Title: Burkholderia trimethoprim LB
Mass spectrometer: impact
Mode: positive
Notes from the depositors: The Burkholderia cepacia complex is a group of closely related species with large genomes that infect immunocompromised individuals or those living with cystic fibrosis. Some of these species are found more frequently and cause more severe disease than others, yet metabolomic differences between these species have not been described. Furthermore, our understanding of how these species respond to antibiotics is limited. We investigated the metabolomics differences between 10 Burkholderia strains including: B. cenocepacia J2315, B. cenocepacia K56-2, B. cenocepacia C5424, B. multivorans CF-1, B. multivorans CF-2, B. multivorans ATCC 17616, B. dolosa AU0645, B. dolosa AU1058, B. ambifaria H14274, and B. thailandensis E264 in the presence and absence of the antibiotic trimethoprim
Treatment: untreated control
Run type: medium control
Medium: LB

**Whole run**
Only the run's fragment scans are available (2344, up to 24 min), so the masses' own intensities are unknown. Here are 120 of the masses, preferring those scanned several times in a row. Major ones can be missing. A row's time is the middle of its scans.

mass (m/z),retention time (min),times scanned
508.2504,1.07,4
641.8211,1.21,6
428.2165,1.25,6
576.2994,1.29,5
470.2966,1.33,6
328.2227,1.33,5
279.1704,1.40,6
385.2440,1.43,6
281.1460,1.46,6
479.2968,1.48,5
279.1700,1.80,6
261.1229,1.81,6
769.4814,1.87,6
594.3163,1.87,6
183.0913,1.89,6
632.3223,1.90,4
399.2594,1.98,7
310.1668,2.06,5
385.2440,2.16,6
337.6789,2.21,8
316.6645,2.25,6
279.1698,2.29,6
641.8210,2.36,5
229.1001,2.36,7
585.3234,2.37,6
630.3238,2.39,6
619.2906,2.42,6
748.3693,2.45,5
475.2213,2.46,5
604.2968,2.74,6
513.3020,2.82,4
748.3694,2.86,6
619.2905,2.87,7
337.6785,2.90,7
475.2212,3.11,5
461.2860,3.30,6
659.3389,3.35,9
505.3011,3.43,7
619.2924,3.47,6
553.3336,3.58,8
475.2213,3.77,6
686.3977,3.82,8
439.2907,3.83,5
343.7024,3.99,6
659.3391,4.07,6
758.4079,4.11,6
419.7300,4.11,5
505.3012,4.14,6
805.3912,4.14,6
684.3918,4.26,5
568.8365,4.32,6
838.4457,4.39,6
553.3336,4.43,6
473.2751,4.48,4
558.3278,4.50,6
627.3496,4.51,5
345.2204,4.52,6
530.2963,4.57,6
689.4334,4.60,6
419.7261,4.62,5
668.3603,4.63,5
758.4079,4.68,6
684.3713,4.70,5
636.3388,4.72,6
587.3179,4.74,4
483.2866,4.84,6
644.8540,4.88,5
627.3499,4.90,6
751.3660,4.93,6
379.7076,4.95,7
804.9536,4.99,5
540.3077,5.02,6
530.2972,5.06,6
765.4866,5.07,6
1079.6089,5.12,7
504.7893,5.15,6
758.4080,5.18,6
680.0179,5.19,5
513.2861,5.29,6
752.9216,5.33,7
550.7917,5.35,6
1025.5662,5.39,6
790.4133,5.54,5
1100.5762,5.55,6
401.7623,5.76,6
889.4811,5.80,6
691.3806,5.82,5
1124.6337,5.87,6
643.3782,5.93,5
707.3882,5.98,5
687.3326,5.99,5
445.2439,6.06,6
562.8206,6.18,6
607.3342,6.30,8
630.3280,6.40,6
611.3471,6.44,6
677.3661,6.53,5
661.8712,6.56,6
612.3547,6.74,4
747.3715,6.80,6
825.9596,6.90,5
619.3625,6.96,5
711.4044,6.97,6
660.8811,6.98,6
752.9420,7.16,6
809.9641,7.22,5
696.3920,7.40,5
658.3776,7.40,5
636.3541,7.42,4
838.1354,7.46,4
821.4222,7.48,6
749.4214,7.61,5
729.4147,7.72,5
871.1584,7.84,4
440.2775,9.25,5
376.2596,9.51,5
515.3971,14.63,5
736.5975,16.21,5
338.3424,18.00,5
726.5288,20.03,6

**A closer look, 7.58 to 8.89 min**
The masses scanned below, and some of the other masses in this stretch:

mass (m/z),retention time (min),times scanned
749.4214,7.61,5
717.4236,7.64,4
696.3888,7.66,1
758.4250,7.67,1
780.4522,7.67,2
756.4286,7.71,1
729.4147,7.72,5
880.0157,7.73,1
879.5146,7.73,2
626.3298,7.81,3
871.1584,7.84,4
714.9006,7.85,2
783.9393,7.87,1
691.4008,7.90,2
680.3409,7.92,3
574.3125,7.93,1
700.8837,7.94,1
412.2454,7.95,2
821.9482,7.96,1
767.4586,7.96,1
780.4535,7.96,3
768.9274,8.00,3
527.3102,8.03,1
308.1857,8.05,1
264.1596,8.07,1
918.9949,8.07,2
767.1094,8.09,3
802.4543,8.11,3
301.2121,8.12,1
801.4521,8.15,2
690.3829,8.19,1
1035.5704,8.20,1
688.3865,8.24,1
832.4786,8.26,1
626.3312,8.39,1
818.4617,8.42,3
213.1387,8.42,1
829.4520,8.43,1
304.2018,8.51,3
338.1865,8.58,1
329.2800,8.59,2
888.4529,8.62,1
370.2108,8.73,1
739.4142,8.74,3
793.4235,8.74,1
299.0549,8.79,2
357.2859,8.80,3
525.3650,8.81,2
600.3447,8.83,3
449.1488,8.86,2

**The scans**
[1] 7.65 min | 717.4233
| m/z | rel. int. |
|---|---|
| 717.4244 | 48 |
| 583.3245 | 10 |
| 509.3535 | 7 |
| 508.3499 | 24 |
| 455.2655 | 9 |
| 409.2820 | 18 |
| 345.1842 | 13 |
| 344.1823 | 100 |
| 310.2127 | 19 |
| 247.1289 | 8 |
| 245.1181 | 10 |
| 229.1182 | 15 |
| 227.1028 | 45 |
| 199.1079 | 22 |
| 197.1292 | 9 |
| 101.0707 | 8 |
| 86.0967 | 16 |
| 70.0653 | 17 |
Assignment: Small ions: 101.0707 C4H9N2O+, 86.0967 C5H12N+, 70.0653 C4H8N+. Often a marker: 86.0967 (leucine or isoleucine immonium), 70.0653 (proline immonium); isomers are possible.

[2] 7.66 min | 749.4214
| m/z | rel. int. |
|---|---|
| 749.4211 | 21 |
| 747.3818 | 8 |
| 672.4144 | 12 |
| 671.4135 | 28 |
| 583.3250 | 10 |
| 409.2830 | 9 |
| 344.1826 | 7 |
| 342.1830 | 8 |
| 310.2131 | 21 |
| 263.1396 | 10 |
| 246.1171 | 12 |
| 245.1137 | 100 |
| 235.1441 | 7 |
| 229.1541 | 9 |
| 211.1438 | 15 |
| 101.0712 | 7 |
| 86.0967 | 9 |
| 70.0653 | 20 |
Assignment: Small ions: 101.0712 C4H9N2O+, 86.0967 C5H12N+, 70.0653 C4H8N+. Often a marker: 70.0653 (proline immonium); isomers are possible.

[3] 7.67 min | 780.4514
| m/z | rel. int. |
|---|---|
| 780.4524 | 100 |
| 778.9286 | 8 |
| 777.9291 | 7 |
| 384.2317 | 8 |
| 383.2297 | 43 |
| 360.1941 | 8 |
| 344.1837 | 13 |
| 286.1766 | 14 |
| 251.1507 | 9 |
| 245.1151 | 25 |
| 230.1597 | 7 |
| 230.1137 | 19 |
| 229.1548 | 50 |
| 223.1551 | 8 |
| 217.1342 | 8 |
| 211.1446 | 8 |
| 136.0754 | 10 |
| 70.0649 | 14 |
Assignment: Small ions: 70.0649 C4H8N+. Often a marker: 70.0649 (proline immonium); isomers are possible.

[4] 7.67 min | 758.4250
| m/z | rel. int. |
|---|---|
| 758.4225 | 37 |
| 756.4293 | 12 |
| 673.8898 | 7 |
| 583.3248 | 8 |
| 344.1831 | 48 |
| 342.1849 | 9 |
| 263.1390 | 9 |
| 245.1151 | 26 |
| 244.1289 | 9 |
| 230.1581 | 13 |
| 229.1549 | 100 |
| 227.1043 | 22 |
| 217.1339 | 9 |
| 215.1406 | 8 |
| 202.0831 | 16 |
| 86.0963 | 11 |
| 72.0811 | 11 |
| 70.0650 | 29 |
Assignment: Small ions: 86.0963 C5H12N+, 72.0811 C4H10N+, 70.0650 C4H8N+. Often a marker: 70.0650 (proline immonium); isomers are possible.

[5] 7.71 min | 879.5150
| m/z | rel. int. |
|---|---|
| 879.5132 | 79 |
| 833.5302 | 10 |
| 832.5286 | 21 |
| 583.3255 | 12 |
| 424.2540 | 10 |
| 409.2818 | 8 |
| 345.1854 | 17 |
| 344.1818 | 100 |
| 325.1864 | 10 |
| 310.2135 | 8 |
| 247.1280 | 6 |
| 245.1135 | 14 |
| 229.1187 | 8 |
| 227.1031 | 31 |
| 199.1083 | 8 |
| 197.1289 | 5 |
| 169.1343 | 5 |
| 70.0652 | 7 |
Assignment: Small ions: 169.1343 C9H17N2O+, 70.0652 C4H8N+.

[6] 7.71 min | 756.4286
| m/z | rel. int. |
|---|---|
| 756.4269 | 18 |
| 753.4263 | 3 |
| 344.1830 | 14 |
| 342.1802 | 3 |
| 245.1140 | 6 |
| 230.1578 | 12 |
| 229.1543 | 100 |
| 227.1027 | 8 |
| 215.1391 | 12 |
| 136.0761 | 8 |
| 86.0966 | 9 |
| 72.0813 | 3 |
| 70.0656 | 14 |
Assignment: Small ions: 136.0761 C8H10NO+, 86.0966 C5H12N+, 70.0656 C4H8N+. Tentative formulas, best first: C37H62N3O13+, score 0.10.

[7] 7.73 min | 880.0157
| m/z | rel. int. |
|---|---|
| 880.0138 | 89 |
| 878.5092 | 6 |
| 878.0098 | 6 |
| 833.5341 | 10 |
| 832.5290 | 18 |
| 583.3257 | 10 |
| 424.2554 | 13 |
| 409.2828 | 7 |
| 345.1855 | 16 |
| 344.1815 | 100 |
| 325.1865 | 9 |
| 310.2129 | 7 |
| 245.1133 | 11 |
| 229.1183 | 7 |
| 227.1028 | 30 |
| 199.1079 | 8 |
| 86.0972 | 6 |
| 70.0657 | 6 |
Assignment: Small ions: 86.0972 C5H12N+, 70.0657 C4H8N+.

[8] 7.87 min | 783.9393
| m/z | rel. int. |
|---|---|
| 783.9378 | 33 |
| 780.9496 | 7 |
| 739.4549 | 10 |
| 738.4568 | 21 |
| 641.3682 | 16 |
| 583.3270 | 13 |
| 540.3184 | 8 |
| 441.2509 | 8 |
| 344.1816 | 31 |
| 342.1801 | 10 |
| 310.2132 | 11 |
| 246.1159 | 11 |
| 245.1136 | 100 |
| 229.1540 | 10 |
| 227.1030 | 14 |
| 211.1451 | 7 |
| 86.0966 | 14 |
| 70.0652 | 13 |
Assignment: Small ions: 86.0966 C5H12N+, 70.0652 C4H8N+.

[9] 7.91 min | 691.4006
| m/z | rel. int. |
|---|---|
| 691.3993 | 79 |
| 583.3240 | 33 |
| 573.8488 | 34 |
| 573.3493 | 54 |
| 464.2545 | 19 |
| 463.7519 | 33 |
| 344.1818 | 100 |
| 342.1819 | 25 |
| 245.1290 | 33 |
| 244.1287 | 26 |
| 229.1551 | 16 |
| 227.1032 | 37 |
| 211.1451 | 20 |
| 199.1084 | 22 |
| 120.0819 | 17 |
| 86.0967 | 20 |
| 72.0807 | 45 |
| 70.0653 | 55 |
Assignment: Small ions: 86.0967 C5H12N+, 72.0807 C4H10N+, 70.0653 C4H8N+. Often a marker: 86.0967 (leucine or isoleucine immonium), 70.0653 (proline immonium); isomers are possible.

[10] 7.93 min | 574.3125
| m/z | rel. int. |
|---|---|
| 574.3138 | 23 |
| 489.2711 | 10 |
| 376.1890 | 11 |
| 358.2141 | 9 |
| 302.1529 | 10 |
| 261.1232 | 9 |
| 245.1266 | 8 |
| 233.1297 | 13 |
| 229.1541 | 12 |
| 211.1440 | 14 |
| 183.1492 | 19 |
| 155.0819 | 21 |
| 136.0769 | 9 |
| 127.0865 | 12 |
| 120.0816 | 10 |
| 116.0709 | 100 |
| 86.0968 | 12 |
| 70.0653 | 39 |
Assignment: Small ions: 116.0709 C5H10NO2+, 86.0968 C5H12N+, 70.0653 C4H8N+. Often a marker: 70.0653 (proline immonium); isomers are possible.

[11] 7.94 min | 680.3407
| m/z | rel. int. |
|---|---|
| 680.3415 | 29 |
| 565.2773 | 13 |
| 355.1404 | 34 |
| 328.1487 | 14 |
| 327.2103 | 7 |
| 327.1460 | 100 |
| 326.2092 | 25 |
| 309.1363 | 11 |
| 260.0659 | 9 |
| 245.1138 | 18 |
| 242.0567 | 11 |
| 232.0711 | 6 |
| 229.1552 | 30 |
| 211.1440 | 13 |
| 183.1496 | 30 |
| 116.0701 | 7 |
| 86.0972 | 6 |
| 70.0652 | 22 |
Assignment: Ion formula probably C34H46N7O8+.
Peaks:
70.0652 = C4H8N+
86.0972 = C5H12N+
116.0701 = C5H10NO2+
211.1440 = C11H19N2O2+
229.1552 = C11H21N2O3+
232.0711 = C11H10N3O3+
242.0567 = C12H8N3O3+
260.0659 = C12H10N3O4+
680.3415 = C34H46N7O8+ precursor

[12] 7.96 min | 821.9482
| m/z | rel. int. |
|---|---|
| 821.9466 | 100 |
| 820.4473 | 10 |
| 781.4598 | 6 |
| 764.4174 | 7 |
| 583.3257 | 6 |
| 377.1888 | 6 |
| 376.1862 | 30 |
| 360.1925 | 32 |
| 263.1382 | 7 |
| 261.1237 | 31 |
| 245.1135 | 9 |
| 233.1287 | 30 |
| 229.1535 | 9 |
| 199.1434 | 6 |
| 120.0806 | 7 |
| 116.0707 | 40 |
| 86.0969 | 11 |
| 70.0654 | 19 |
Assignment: Small ions: 116.0707 C5H10NO2+, 86.0969 C5H12N+, 70.0654 C4H8N+. Often a marker: 86.0969 (leucine or isoleucine immonium), 70.0654 (proline immonium); isomers are possible.

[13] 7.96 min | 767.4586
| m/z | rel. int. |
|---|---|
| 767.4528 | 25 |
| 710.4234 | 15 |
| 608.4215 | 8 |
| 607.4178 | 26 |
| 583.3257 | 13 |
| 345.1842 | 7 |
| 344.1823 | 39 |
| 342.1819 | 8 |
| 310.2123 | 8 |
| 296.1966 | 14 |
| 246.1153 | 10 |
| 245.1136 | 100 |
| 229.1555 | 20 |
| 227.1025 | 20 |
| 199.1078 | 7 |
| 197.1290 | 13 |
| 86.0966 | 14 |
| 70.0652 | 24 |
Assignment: Small ions: 86.0966 C5H12N+, 70.0652 C4H8N+. Often a marker: 70.0652 (proline immonium); isomers are possible.

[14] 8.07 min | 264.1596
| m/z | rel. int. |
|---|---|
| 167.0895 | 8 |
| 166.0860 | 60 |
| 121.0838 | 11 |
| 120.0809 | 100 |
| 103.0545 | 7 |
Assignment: [M+H]+ of C15H21NO3; best candidate, uncertain: Phe-C6:0, CCCCCC(=O)NC(Cc1ccccc1)C(=O)O. Likely class: Carboxylic acids and derivatives.
Peaks:
103.0545 = C8H7+ loss of C7H15NO3
166.0860 = C9H12NO2+ loss of C6H10O
Structure candidates for C15H21NO3 [M+H]+, most likely first:
Phe-C6:0, CCCCCC(=O)NC(Cc1ccccc1)C(=O)O (0.66)
2-(4-methylpentanoylamino)-3-phenylpropanoic acid, CC(C)CCC(=O)NC(Cc1ccccc1)C(=O)O (0.07)
none of these (0.27)

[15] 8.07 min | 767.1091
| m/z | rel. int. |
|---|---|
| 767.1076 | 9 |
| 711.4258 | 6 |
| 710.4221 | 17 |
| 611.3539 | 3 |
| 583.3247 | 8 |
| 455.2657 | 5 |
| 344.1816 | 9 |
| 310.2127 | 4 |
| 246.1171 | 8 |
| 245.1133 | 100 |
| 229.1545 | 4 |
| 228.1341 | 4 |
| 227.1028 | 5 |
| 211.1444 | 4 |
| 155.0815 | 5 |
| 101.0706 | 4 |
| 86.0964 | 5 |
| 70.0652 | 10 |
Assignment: Small ions: 86.0964 C5H12N+, 70.0652 C4H8N+.

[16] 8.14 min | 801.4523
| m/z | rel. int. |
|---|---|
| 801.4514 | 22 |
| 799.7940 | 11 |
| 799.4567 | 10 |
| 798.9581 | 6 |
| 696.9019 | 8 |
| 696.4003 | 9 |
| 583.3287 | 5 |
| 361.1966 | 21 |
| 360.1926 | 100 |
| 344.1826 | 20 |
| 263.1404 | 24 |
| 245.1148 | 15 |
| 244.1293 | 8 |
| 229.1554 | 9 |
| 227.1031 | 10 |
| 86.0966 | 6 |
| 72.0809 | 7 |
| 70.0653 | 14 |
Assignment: Small ions: 86.0966 C5H12N+, 72.0809 C4H10N+, 70.0653 C4H8N+.

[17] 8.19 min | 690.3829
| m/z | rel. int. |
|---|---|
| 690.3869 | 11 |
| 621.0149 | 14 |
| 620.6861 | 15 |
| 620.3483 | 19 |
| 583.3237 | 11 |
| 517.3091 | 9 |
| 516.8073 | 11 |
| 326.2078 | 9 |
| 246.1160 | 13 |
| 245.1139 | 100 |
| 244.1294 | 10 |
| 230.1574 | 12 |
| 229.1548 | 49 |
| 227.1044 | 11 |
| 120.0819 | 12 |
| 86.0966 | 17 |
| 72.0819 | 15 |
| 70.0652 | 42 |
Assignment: Small ions: 86.0966 C5H12N+, 70.0652 C4H8N+. Often a marker: 86.0966 (leucine or isoleucine immonium), 70.0652 (proline immonium); isomers are possible.

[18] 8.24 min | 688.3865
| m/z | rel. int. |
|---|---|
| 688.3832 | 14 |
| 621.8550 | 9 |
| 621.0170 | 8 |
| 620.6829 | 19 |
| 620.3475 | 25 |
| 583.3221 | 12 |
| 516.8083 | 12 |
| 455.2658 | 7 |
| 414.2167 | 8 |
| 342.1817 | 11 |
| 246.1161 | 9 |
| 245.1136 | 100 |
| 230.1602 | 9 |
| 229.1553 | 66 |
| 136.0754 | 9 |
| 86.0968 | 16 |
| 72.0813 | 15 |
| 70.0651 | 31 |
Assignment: Small ions: 86.0968 C5H12N+, 72.0813 C4H10N+, 70.0651 C4H8N+. Often a marker: 86.0968 (leucine or isoleucine immonium), 70.0651 (proline immonium); isomers are possible.

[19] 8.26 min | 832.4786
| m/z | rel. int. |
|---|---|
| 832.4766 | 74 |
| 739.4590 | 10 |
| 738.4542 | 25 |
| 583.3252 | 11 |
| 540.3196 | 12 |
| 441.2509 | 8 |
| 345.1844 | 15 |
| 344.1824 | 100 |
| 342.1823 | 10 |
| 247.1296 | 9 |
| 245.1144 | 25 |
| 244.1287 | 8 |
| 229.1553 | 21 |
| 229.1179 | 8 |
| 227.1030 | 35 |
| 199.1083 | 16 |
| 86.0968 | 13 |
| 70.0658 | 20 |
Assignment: Small ions: 86.0968 C5H12N+, 70.0658 C4H8N+. Often a marker: 70.0658 (proline immonium); isomers are possible.

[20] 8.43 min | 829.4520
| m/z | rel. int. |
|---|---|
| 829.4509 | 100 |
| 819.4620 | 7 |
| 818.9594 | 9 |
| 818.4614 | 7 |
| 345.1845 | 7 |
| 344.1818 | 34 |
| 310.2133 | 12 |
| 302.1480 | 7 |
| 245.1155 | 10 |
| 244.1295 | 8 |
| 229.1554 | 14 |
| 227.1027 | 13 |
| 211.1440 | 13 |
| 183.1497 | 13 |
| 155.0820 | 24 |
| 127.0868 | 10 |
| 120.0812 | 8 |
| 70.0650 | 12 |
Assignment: Small ions: 70.0650 C4H8N+. Often a marker: 70.0650 (proline immonium); isomers are possible.

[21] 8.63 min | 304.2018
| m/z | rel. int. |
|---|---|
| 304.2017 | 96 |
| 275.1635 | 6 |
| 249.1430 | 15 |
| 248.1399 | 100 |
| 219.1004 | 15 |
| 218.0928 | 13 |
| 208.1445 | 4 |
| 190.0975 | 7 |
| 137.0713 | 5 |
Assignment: Likely formula C17H25N3O2 ([M+H]+, ion C17H26N3O2+).
Peaks:
137.0713 = C7H9N2O+ loss of C10H17NO
190.0975 = C10H12N3O+ loss of C7H14O
218.0928 = C11H12N3O2+ loss of C6H14
219.1004 = C11H13N3O2+•
248.1399 = C13H18N3O2+ loss of C4H8
304.2017 = C17H26N3O2+ precursor

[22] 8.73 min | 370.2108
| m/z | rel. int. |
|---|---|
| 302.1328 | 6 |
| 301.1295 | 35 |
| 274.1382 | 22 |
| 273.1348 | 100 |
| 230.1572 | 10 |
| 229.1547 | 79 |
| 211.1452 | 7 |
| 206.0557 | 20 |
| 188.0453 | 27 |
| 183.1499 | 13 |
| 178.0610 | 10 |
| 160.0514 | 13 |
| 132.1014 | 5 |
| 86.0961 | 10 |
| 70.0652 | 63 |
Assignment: Small ions: 86.0961 C5H12N+, 70.0652 C4H8N+. Often a marker: 70.0652 (proline immonium); isomers are possible. Tentative formulas, best first: C21H28N3O3+, score 0.09.

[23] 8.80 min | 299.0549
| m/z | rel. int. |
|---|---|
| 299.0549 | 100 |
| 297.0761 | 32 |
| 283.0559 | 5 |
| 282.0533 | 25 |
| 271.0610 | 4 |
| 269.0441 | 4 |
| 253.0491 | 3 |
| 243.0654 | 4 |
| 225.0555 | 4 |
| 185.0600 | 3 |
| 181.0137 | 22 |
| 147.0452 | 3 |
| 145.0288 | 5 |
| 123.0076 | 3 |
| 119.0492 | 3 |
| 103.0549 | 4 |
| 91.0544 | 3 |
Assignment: Likely formula C16H10O6 ([M+H]+, ion C16H11O6+).
Peaks:
103.0549 = C8H7+ loss of C8H4O6
119.0492 = C8H7O+ loss of C8H4O5
145.0288 = C9H5O2+ loss of C7H6O4
181.0137 = C8H5O5+ loss of C8H6O
185.0600 = C12H9O2+ loss of C4H2O4
225.0555 = C14H9O3+ loss of C2H2O3
243.0654 = C14H11O4+ loss of C2O2
253.0491 = C15H9O4+ loss of CH2O2
269.0441 = C15H9O5+ loss of CH2O
271.0610 = C15H11O5+ loss of CO
282.0533 = C16H10O5+•
299.0549 = C16H11O6+ precursor
Structure candidates for C16H10O6 [M+H]+, most likely first:
Irisone B, O=c1c(-c2ccccc2O)coc2cc3c(c(O)c12)OCO3 (0.27)
Irilone, O=c1c(-c2ccc(O)cc2)coc2cc3c(c(O)c12)OCO3 (0.10)
O=c1cc(-c2ccccc2O)oc2cc3c(c(O)c12)OCO3 (in silico) (0.06)
none of these (0.57)

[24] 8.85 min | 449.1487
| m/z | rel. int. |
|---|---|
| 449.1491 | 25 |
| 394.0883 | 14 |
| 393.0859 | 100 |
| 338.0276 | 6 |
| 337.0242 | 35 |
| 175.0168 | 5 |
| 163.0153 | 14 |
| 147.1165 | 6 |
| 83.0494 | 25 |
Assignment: [M+H]+ of C19H30O8P2; best candidate, uncertain: CC(C)(C)c1ccc(OP2(=O)OCC3(COP(=O)(O)OC3)CO2)c(C(C)(C)C)c1.
Peaks:
83.0494 = C5H7O+
147.1165 = C11H15+
163.0153 = C5H8O4P+
337.0242 = C11H15O8P2+ loss of C8H16
393.0859 = C15H23O8P2+ loss of C4H8
449.1491 = C19H31O8P2+ precursor
Structure candidates for C19H30O8P2 [M+H]+, most likely first:
CC(C)(C)c1ccc(OP2(=O)OCC3(COP(=O)(O)OC3)CO2)c(C(C)(C)C)c1 (0.55)
none of these (0.45)

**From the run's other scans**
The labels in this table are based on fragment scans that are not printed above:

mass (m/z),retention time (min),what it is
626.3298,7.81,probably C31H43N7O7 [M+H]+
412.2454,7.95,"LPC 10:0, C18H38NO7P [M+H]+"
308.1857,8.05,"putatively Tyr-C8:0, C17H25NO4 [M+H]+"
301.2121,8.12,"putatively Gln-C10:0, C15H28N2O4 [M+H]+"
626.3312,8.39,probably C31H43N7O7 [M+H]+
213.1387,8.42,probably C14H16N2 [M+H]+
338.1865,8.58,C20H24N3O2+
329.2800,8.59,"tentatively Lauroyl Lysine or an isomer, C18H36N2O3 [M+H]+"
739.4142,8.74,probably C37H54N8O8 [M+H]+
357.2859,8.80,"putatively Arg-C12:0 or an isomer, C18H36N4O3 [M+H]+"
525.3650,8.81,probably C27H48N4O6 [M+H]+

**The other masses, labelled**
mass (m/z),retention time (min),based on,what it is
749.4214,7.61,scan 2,unlabelled
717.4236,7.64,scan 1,unlabelled
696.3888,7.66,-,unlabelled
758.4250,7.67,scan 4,unlabelled
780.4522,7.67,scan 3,unlabelled
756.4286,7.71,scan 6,unlabelled
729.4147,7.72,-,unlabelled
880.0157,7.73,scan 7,unlabelled
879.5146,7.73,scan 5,unlabelled
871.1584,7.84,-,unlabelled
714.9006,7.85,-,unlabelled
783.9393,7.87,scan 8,unlabelled
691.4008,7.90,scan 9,unlabelled
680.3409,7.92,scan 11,tentatively C34H46N7O8+
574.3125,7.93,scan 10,unlabelled
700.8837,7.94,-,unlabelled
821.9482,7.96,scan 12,unlabelled
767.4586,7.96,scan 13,unlabelled
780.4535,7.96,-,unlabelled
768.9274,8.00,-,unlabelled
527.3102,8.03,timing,probably [2M+H]+ of the molecule that gives 264.1596 (tentatively Phe-C6:0)
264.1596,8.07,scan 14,"tentatively Phe-C6:0, C15H21NO3 [M+H]+"
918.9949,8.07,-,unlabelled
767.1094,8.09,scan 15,unlabelled
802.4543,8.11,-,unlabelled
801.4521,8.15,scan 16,unlabelled
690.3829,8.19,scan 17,unlabelled
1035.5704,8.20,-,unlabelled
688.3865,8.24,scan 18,unlabelled
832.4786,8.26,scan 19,unlabelled
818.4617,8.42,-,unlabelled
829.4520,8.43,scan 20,unlabelled
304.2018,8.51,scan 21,probably C17H25N3O2 [M+H]+
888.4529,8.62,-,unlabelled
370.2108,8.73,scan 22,unlabelled
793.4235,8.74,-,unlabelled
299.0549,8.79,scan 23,probably C16H10O6 [M+H]+
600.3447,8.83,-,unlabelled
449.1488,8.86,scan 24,"tentatively CC(C)(C)c1ccc(OP2(=O)OCC3(COP(=O)(O)OC3)CO2)c(C(C)(C)C)c1, C19H30O8P2 [M+H]+, usually a lab contaminant"

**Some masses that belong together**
- At 8.07 min, 2 masses probably come from one molecule, tentatively Phe-C6:0 (C15H21NO3): 264.1596 [M+H]+ and 527.3102 [2M+H]+.